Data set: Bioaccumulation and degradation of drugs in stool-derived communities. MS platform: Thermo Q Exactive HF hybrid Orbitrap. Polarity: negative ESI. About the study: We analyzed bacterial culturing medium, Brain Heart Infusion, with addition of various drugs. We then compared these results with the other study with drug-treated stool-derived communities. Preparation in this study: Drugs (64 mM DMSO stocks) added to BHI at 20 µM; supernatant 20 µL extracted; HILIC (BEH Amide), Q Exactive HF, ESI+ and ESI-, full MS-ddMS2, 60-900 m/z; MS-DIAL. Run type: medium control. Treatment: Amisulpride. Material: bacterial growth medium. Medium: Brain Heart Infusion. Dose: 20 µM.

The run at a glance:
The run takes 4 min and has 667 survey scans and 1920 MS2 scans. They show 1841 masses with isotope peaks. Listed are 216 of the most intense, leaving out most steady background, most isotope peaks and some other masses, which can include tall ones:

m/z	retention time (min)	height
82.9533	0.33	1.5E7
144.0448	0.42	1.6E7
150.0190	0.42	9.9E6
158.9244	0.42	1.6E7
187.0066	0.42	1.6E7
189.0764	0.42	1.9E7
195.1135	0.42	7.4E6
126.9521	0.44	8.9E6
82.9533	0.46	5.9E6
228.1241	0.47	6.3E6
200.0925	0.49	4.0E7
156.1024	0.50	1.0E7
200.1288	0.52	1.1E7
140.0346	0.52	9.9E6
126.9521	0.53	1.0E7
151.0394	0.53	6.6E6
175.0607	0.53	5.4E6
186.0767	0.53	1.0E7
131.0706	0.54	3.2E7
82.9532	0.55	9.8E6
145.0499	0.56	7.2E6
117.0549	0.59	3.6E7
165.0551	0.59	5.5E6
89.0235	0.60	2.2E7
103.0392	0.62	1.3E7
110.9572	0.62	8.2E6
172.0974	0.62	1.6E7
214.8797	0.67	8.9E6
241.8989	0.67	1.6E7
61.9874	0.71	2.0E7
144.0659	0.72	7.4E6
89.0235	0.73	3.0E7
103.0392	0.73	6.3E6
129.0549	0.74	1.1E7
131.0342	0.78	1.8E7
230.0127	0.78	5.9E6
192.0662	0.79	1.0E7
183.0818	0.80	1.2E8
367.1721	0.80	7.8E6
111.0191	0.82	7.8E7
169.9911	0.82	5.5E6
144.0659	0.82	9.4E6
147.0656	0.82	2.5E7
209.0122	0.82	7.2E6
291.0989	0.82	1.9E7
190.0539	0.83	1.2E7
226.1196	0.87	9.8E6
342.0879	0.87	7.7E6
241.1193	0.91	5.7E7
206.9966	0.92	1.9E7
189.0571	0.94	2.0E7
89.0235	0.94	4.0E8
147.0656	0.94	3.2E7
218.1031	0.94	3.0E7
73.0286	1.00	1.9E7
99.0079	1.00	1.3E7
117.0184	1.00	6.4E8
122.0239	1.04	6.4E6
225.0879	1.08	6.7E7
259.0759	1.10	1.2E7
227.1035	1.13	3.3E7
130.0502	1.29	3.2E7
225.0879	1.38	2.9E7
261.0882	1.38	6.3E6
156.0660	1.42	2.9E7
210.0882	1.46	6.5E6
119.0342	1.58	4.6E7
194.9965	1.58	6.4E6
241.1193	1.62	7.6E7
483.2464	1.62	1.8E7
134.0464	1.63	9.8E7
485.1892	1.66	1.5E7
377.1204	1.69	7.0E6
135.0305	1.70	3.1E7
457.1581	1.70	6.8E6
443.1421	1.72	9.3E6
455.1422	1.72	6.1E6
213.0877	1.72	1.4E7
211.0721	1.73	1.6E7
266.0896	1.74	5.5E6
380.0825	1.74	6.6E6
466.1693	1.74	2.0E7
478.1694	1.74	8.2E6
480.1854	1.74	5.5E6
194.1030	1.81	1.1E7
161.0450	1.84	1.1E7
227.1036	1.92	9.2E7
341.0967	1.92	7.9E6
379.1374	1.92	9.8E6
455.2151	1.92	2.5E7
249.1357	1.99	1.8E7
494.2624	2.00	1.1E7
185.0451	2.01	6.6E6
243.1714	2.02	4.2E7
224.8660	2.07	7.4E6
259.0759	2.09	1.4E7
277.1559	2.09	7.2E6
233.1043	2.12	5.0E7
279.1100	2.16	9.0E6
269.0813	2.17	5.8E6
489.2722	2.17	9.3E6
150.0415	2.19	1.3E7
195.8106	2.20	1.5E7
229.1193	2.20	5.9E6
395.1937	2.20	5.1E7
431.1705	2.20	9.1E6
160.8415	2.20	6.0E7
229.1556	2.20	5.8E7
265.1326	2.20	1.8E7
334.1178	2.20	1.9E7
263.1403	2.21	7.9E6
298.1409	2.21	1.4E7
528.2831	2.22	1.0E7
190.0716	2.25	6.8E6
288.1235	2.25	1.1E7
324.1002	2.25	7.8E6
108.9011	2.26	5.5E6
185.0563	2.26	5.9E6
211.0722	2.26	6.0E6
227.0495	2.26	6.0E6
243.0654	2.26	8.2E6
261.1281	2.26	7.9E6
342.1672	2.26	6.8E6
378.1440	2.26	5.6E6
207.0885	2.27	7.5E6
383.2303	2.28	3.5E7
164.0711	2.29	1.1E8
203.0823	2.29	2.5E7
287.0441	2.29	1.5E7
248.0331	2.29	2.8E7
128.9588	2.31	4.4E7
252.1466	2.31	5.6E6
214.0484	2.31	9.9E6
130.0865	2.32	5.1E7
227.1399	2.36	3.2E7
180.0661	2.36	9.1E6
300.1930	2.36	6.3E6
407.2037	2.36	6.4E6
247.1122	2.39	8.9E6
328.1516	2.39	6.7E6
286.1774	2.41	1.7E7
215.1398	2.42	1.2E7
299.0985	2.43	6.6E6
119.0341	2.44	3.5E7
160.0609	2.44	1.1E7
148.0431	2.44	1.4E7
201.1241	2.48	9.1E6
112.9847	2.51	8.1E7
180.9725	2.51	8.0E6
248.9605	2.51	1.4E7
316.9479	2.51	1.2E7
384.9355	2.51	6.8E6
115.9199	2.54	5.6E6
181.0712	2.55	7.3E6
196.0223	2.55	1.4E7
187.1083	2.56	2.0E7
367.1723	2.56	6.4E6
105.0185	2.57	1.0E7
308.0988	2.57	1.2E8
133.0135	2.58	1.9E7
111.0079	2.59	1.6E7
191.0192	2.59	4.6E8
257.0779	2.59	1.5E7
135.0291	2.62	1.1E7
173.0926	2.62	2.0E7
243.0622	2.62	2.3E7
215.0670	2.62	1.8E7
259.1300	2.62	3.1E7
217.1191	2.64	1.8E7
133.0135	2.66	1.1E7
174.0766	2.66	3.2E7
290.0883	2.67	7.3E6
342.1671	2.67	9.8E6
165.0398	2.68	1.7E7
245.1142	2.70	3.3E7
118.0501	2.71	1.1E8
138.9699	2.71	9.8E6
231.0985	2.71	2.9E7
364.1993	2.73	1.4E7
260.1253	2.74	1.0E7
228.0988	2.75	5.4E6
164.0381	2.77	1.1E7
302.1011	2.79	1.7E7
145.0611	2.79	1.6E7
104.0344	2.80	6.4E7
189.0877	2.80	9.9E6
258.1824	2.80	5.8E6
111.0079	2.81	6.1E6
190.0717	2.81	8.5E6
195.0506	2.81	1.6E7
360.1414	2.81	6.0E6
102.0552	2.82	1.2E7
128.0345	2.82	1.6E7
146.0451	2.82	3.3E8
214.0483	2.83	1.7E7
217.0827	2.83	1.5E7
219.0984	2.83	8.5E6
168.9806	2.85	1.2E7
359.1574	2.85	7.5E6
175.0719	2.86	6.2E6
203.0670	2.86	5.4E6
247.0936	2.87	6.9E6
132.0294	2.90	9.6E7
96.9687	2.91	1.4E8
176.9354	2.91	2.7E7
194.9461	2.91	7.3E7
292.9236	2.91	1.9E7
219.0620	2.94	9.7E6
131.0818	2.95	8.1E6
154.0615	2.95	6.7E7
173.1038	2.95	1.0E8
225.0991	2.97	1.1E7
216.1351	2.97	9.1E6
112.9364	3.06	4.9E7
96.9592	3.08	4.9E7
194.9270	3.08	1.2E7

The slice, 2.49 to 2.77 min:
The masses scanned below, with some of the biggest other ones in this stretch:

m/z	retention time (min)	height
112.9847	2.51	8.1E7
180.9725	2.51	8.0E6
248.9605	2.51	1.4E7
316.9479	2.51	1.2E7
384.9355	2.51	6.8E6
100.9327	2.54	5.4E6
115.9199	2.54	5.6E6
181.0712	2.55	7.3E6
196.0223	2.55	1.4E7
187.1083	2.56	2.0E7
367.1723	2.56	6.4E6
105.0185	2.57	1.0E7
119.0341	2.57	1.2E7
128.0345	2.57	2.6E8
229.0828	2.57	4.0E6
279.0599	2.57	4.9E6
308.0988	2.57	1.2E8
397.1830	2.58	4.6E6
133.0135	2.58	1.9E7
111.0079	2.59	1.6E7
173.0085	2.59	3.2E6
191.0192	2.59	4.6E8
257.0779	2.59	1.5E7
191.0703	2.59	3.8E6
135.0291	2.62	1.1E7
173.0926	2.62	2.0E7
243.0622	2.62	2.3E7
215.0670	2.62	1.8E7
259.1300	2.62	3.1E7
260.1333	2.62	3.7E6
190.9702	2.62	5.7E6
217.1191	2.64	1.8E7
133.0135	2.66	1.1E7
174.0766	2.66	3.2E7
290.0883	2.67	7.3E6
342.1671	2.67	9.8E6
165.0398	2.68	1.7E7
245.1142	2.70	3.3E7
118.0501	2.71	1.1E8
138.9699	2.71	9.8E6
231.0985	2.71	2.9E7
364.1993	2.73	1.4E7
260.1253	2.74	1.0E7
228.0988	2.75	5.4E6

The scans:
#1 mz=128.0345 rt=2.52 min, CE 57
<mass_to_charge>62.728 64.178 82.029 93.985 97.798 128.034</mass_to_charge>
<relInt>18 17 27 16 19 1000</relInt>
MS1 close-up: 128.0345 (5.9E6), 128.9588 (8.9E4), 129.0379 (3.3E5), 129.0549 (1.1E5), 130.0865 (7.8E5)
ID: The ion is C5H6NO3-. A better scan would help confirm this.

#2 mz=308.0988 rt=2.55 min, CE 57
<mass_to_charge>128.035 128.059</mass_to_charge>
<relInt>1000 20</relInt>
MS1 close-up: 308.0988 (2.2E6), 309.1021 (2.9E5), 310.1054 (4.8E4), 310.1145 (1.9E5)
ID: Ion formula probably C11H18NO9-. (p = 0.57).
Annotated peaks: 128.035 C5H6NO3-
Ranked candidates for C11H19NO9 [M-H]-: NC(CCC(=O)OC1OC(CO)C(O)C(O)C1O)C(=O)O (42%); other (58%)

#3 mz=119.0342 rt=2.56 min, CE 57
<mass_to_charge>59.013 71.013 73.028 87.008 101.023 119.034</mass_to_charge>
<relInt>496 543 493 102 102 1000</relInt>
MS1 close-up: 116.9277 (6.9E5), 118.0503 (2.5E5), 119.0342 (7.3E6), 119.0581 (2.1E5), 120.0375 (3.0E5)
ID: The ion is C4H7O4-. (p = 0.92).
Annotated peaks: 59.013 C2H3O2- (loss of C2H4O2); 71.013 C3H3O2- (loss of CH4O2); 73.028 C3H5O2- (loss of CH2O2); 87.008 C3H3O3- (loss of CH4O); 101.023 C4H5O3- (loss of H2O); 119.034 C4H7O4- precursor

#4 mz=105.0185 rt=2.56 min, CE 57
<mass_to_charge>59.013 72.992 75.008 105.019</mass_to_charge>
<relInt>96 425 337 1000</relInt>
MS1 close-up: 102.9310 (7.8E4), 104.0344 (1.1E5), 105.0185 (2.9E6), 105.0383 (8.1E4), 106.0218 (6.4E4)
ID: Ion formula probably C3H5O4-. (p = 0.85).
Annotated peaks: 59.013 C2H3O2- (loss of CH2O2); 72.992 C2HO3- (loss of CH4O); 75.008 C2H3O3- (loss of CH2O); 105.019 C3H5O4- precursor

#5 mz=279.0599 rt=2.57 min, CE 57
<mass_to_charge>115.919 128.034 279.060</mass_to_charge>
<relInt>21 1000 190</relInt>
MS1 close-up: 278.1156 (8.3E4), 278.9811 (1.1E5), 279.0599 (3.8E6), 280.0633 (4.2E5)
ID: [M+Na-2H]- of C10H14N2O6; a weak lead is PyroGlu-Glu, O=C(O)CCC(NC(=O)C1CCC(=O)N1)C(=O)O or something close to it. (p = 0.65). Class: Carboxylic acids and derivatives. This ion alone may not settle the call.
Annotated peaks: 128.034 C5H6NO3-; 279.060 C10H12N2NaO6- precursor

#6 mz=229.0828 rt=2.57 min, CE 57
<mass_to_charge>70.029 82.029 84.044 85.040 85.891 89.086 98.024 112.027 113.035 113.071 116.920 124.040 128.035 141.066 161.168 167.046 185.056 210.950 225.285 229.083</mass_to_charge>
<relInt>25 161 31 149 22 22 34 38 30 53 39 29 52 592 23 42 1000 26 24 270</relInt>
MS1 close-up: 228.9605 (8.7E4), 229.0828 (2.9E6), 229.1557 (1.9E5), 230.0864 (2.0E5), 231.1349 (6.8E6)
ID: Likely CC(O)C(NC(=O)C1CCC(=O)N1)C(=O)O or a close isomer (C9H14N2O5, [M-H]-). (p = 0.72). Class: Carboxylic acids and derivatives.
Annotated peaks: 82.029 C4H4NO-; 85.040 C3H5N2O-; 113.071 C5H9N2O-; 128.035 C5H6NO3-; 141.066 C6H9N2O2- (loss of C3H4O3); 167.046 C7H7N2O3- (loss of C2H6O2); 185.056 C7H9N2O4- (loss of C2H4O); 229.083 C9H13N2O5- precursor

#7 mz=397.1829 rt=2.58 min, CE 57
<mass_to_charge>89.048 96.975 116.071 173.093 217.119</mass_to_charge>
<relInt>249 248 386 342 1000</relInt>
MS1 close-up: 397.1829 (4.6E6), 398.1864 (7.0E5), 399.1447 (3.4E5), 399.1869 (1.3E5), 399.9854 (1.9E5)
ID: Precursor loses C6H12O6 to 217.119. Ranked ion formulas (unconfirmed): C16H33N2O5S2-, score 0.10.

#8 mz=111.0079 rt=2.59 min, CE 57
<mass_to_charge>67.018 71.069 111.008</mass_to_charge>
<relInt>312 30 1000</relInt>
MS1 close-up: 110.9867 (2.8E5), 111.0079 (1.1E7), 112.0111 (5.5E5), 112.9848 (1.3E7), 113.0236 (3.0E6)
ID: Ion C5H3O3-, likely [M-H]- of C5H4O3; structure open. A better scan would help confirm this. (p = 0.85).
Annotated peaks: 67.018 C4H3O- (loss of CO2); 111.008 C5H3O3- precursor
Ranked candidates for C5H4O3 [M-H]-: 3-Furoic acid, O=C(O)c1ccoc1 (32%); 5-oxo-2H-furan-3-carbaldehyde, O=CC1=CC(=O)OC1 (5%); 2-Furoic acid, O=C(O)c1ccco1 (4%); other (59%)

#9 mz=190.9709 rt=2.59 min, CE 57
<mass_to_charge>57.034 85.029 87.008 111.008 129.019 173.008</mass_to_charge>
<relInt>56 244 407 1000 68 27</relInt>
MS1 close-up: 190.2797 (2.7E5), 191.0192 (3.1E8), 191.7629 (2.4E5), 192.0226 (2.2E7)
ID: Unassigned. The spectrum may be mixed.

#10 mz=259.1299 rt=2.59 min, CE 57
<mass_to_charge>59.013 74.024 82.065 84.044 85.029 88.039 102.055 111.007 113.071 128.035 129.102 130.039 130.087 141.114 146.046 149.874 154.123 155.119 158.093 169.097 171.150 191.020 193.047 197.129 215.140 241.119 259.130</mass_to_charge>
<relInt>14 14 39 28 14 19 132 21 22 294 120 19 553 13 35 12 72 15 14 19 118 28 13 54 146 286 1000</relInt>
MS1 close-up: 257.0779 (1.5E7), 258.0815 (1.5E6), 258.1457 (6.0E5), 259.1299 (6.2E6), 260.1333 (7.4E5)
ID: [M-H]- of C11H20N2O5; a weak lead is Leu-Glu, CC(C)CC(N)C(=O)NC(CCC(=O)O)C(=O)O or something close to it. (p = 0.69). Class: Carboxylic acids and derivatives.
Annotated peaks: 82.065 C5H8N-; 84.044 C4H6NO-; 102.055 C4H8NO2-; 128.035 C5H6NO3-; 129.102 C6H13N2O-; 130.087 C6H12NO2-; 146.046 C5H8NO4-; 154.123 C9H16NO-; 171.150 C9H19N2O- (loss of C2O4); 197.129 C10H17N2O2- (loss of CH2O3); 215.140 C10H19N2O3- (loss of CO2); 241.119 C11H17N2O4- (loss of H2O); 259.130 C11H19N2O5- precursor
Ranked candidates for C11H20N2O5 [M-H]-: Leu-Glu, CC(C)CC(N)C(=O)NC(CCC(=O)O)C(=O)O (10%); Isoleucylglutamate, CCC(C)C(N)C(=O)NC(CCC(=O)O)C(=O)O (7%); other (83%)

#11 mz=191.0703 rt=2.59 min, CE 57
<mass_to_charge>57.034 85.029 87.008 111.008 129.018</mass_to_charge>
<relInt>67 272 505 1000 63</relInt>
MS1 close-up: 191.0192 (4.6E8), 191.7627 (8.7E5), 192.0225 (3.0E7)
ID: Ranked ion formulas (unconfirmed): C11H11O3-, score 0.92. The first would be C11H12O3 as [M-H]-. Assuming C11H11O3-: peaks explained: 111.008 C5H3O3-, 87.008 C3H3O3-, 85.029 C4H5O2-, 57.034 C3H5O-. The spectrum may be mixed.

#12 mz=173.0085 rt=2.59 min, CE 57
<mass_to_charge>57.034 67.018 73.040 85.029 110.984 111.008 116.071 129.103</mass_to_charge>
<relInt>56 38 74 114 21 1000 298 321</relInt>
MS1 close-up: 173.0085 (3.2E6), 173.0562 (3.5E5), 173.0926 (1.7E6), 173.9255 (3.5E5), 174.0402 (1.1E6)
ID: Ion C6H5O6-, likely [M-H]- of C6H6O6; structure open. (p = 0.86).
Annotated peaks: 57.034 C3H5O-; 85.029 C4H5O2- (loss of C2O4); 111.008 C5H3O3- (loss of CH2O3)
Ranked candidates: Citric acid, O=C(O)CC(O)(CC(=O)O)C(=O)O as [M-H-H2O]- (7%); 4-hydroxy-2,6-dioxooxane-4-carboxylic acid, O=C1CC(O)(C(=O)O)CC(=O)O1 as [M-H]- (in silico) (5%); Aconitic acid, O=C(O)C=C(CC(=O)O)C(=O)O as [M-H]- (4%); 3,4-dihydroxyhexa-2,4-dienedioic acid, O=C(O)C=C(O)C(O)=CC(=O)O as [M-H]- (3%); other (81%)

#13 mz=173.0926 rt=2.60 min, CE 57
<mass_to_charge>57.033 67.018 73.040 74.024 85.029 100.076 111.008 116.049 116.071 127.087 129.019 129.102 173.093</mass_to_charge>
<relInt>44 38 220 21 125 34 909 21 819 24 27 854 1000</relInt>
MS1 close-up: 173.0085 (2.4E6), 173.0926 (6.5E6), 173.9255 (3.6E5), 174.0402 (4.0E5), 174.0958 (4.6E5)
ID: [M-H]- of C7H14N2O3; a weak lead is Gly-Val, CC(C)C(NC(=O)CN)C(=O)O or something close to it. (p = 0.69).
Annotated peaks: 57.033 C3H5O-; 67.018 C4H3O-; 73.040 C2H5N2O-; 85.029 C4H5O2- (loss of C3H8N2O); 116.071 C5H10NO2- (loss of C2H3NO); 129.102 C6H13N2O- (loss of CO2); 173.093 C7H13N2O3- precursor

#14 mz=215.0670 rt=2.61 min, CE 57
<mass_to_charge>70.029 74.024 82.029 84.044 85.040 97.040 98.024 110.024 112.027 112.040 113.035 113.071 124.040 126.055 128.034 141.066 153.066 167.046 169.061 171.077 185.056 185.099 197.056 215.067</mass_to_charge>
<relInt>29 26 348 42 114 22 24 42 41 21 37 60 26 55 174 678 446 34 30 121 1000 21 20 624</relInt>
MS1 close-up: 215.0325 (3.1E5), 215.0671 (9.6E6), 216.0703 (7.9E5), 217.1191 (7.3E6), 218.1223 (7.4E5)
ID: Likely O=C1CCC(C(=O)NC(CO)C(=O)O)N1 or a close isomer (C8H12N2O5, [M-H]-). (p = 0.72). Class: Carboxylic acids and derivatives.
Annotated peaks: 82.029 C4H4NO-; 84.044 C4H6NO-; 85.040 C3H5N2O-; 110.024 C5H4NO2-; 113.071 C5H9N2O-; 126.055 C6H8NO2- (loss of C2H3NO3); 128.034 C5H6NO3- (loss of C3H5NO2); 141.066 C6H9N2O2- (loss of C2H2O3); 153.066 C7H9N2O2- (loss of CH2O3); 171.077 C7H11N2O3- (loss of CO2); 185.056 C7H9N2O4- (loss of CH2O); 215.067 C8H11N2O5- precursor

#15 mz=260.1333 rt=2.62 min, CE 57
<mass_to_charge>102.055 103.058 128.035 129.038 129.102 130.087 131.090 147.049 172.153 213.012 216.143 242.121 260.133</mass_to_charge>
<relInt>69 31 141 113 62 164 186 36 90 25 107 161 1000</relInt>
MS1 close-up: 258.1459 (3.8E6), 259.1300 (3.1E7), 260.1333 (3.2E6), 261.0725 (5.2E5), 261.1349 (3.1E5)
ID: The ion is C11H19N2O5-. The selected precursor is its M+1 isotope peak.

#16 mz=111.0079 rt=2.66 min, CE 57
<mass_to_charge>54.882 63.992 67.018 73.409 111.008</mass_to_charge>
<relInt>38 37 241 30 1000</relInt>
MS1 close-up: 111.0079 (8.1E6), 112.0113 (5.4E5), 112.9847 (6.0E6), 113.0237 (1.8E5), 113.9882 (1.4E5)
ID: Ion C5H3O3-, likely [M-H]- of C5H4O3; structure open. A better scan would help confirm this. (p = 0.92).
Annotated peaks: 67.018 C4H3O- (loss of CO2); 111.008 C5H3O3- precursor
Ranked candidates for C5H4O3 [M-H]-: Citraconic anhydride, CC1=CC(=O)OC1=O (8%); 2-Furoic acid, O=C(O)c1ccco1 (5%); 4-hydroxy-5-methylidenefuran-2-one, C=C1OC(=O)C=C1O (4%); 3-Furoic acid, O=C(O)c1ccoc1 (3%); other (80%)

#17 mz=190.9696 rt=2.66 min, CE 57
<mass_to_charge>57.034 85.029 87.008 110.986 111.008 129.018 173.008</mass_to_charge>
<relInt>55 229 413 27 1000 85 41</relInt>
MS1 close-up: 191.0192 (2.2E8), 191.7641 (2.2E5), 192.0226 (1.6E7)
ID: Unknown. The spectrum may be mixed.

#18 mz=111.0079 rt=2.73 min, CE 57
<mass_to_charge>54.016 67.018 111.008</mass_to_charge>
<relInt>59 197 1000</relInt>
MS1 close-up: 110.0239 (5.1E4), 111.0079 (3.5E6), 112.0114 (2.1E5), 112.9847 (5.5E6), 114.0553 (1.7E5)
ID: Ion C5H3O3-, likely [M-H]- of C5H4O3; structure open. (p = 0.78).
Annotated peaks: 67.018 C4H3O- (loss of CO2); 111.008 C5H3O3- precursor
Ranked candidates for C5H4O3 [M-H]-: 3-Furoic acid, O=C(O)c1ccoc1 (16%); 2-Furoic acid, O=C(O)c1ccco1 (7%); 4-hydroxy-5-methylidenefuran-2-one, C=C1OC(=O)C=C1O (3%); other (74%)

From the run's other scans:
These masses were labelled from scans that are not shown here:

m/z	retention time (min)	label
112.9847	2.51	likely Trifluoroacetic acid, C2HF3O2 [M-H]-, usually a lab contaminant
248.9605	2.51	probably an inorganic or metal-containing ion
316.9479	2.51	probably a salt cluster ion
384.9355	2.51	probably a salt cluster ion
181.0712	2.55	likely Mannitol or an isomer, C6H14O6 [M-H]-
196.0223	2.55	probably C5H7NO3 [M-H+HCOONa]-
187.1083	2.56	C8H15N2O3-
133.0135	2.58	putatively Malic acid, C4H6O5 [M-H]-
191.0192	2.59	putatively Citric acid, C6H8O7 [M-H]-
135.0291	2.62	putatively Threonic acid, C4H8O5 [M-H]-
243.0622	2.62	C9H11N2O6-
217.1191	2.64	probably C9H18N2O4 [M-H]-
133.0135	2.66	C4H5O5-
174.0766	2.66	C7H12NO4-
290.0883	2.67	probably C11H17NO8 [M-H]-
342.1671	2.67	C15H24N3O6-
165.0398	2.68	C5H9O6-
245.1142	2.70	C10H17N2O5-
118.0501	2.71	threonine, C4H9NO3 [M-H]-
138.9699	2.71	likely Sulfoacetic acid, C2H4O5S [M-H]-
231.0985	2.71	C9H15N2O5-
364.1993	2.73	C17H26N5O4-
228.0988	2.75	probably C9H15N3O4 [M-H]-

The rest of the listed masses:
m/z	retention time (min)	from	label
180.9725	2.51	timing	probably [M-H+HCOONa]- of the molecule that gives 112.9847 (likely Trifluoroacetic acid), usually a lab contaminant
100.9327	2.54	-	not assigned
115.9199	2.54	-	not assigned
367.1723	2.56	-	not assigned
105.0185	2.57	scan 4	tentatively C3H5O4-
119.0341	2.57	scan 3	C4H7O4-
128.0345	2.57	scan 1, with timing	probably [M-H]- of the molecule that gives 196.0223 (C5H7NO3)
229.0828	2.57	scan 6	likely CC(O)C(NC(=O)C1CCC(=O)N1)C(=O)O or an isomer, C9H14N2O5 [M-H]-
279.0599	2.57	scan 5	tentatively PyroGlu-Glu or an isomer, C10H14N2O6 [M+Na-2H]-
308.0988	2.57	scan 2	tentatively C11H18NO9-
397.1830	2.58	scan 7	not assigned
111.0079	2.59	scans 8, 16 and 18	probably C5H4O3 [M-H]-
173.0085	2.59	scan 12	probably C6H6O6 [M-H]-
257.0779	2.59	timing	probably [M-H]- of the molecule that gives 279.0599 (tentatively PyroGlu-Glu or an isomer)
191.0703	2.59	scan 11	not assigned
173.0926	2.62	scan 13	tentatively Gly-Val or an isomer, C7H14N2O3 [M-H]-
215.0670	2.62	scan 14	likely O=C1CCC(C(=O)NC(CO)C(=O)O)N1 or an isomer, C8H12N2O5 [M-H]-
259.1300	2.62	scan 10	tentatively Leu-Glu or an isomer, C11H20N2O5 [M-H]-
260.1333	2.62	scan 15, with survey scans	probably an isotope peak of 259.1300
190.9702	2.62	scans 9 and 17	not assigned
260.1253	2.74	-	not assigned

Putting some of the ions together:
- At 2.51 min, 2 masses probably come from one molecule, likely Trifluoroacetic acid (C2HF3O2), usually a lab contaminant: 112.9847 [M-H]- and 180.9725 [M-H+HCOONa]-.
- At 2.55 min, 2 masses probably come from one molecule, C5H7NO3: 196.0223 [M-H+HCOONa]- and 128.0345 [M-H]-.
- At 2.57 min, 2 masses probably come from one molecule, tentatively PyroGlu-Glu or an isomer (C10H14N2O6): 279.0599 [M+Na-2H]- and 257.0779 [M-H]-.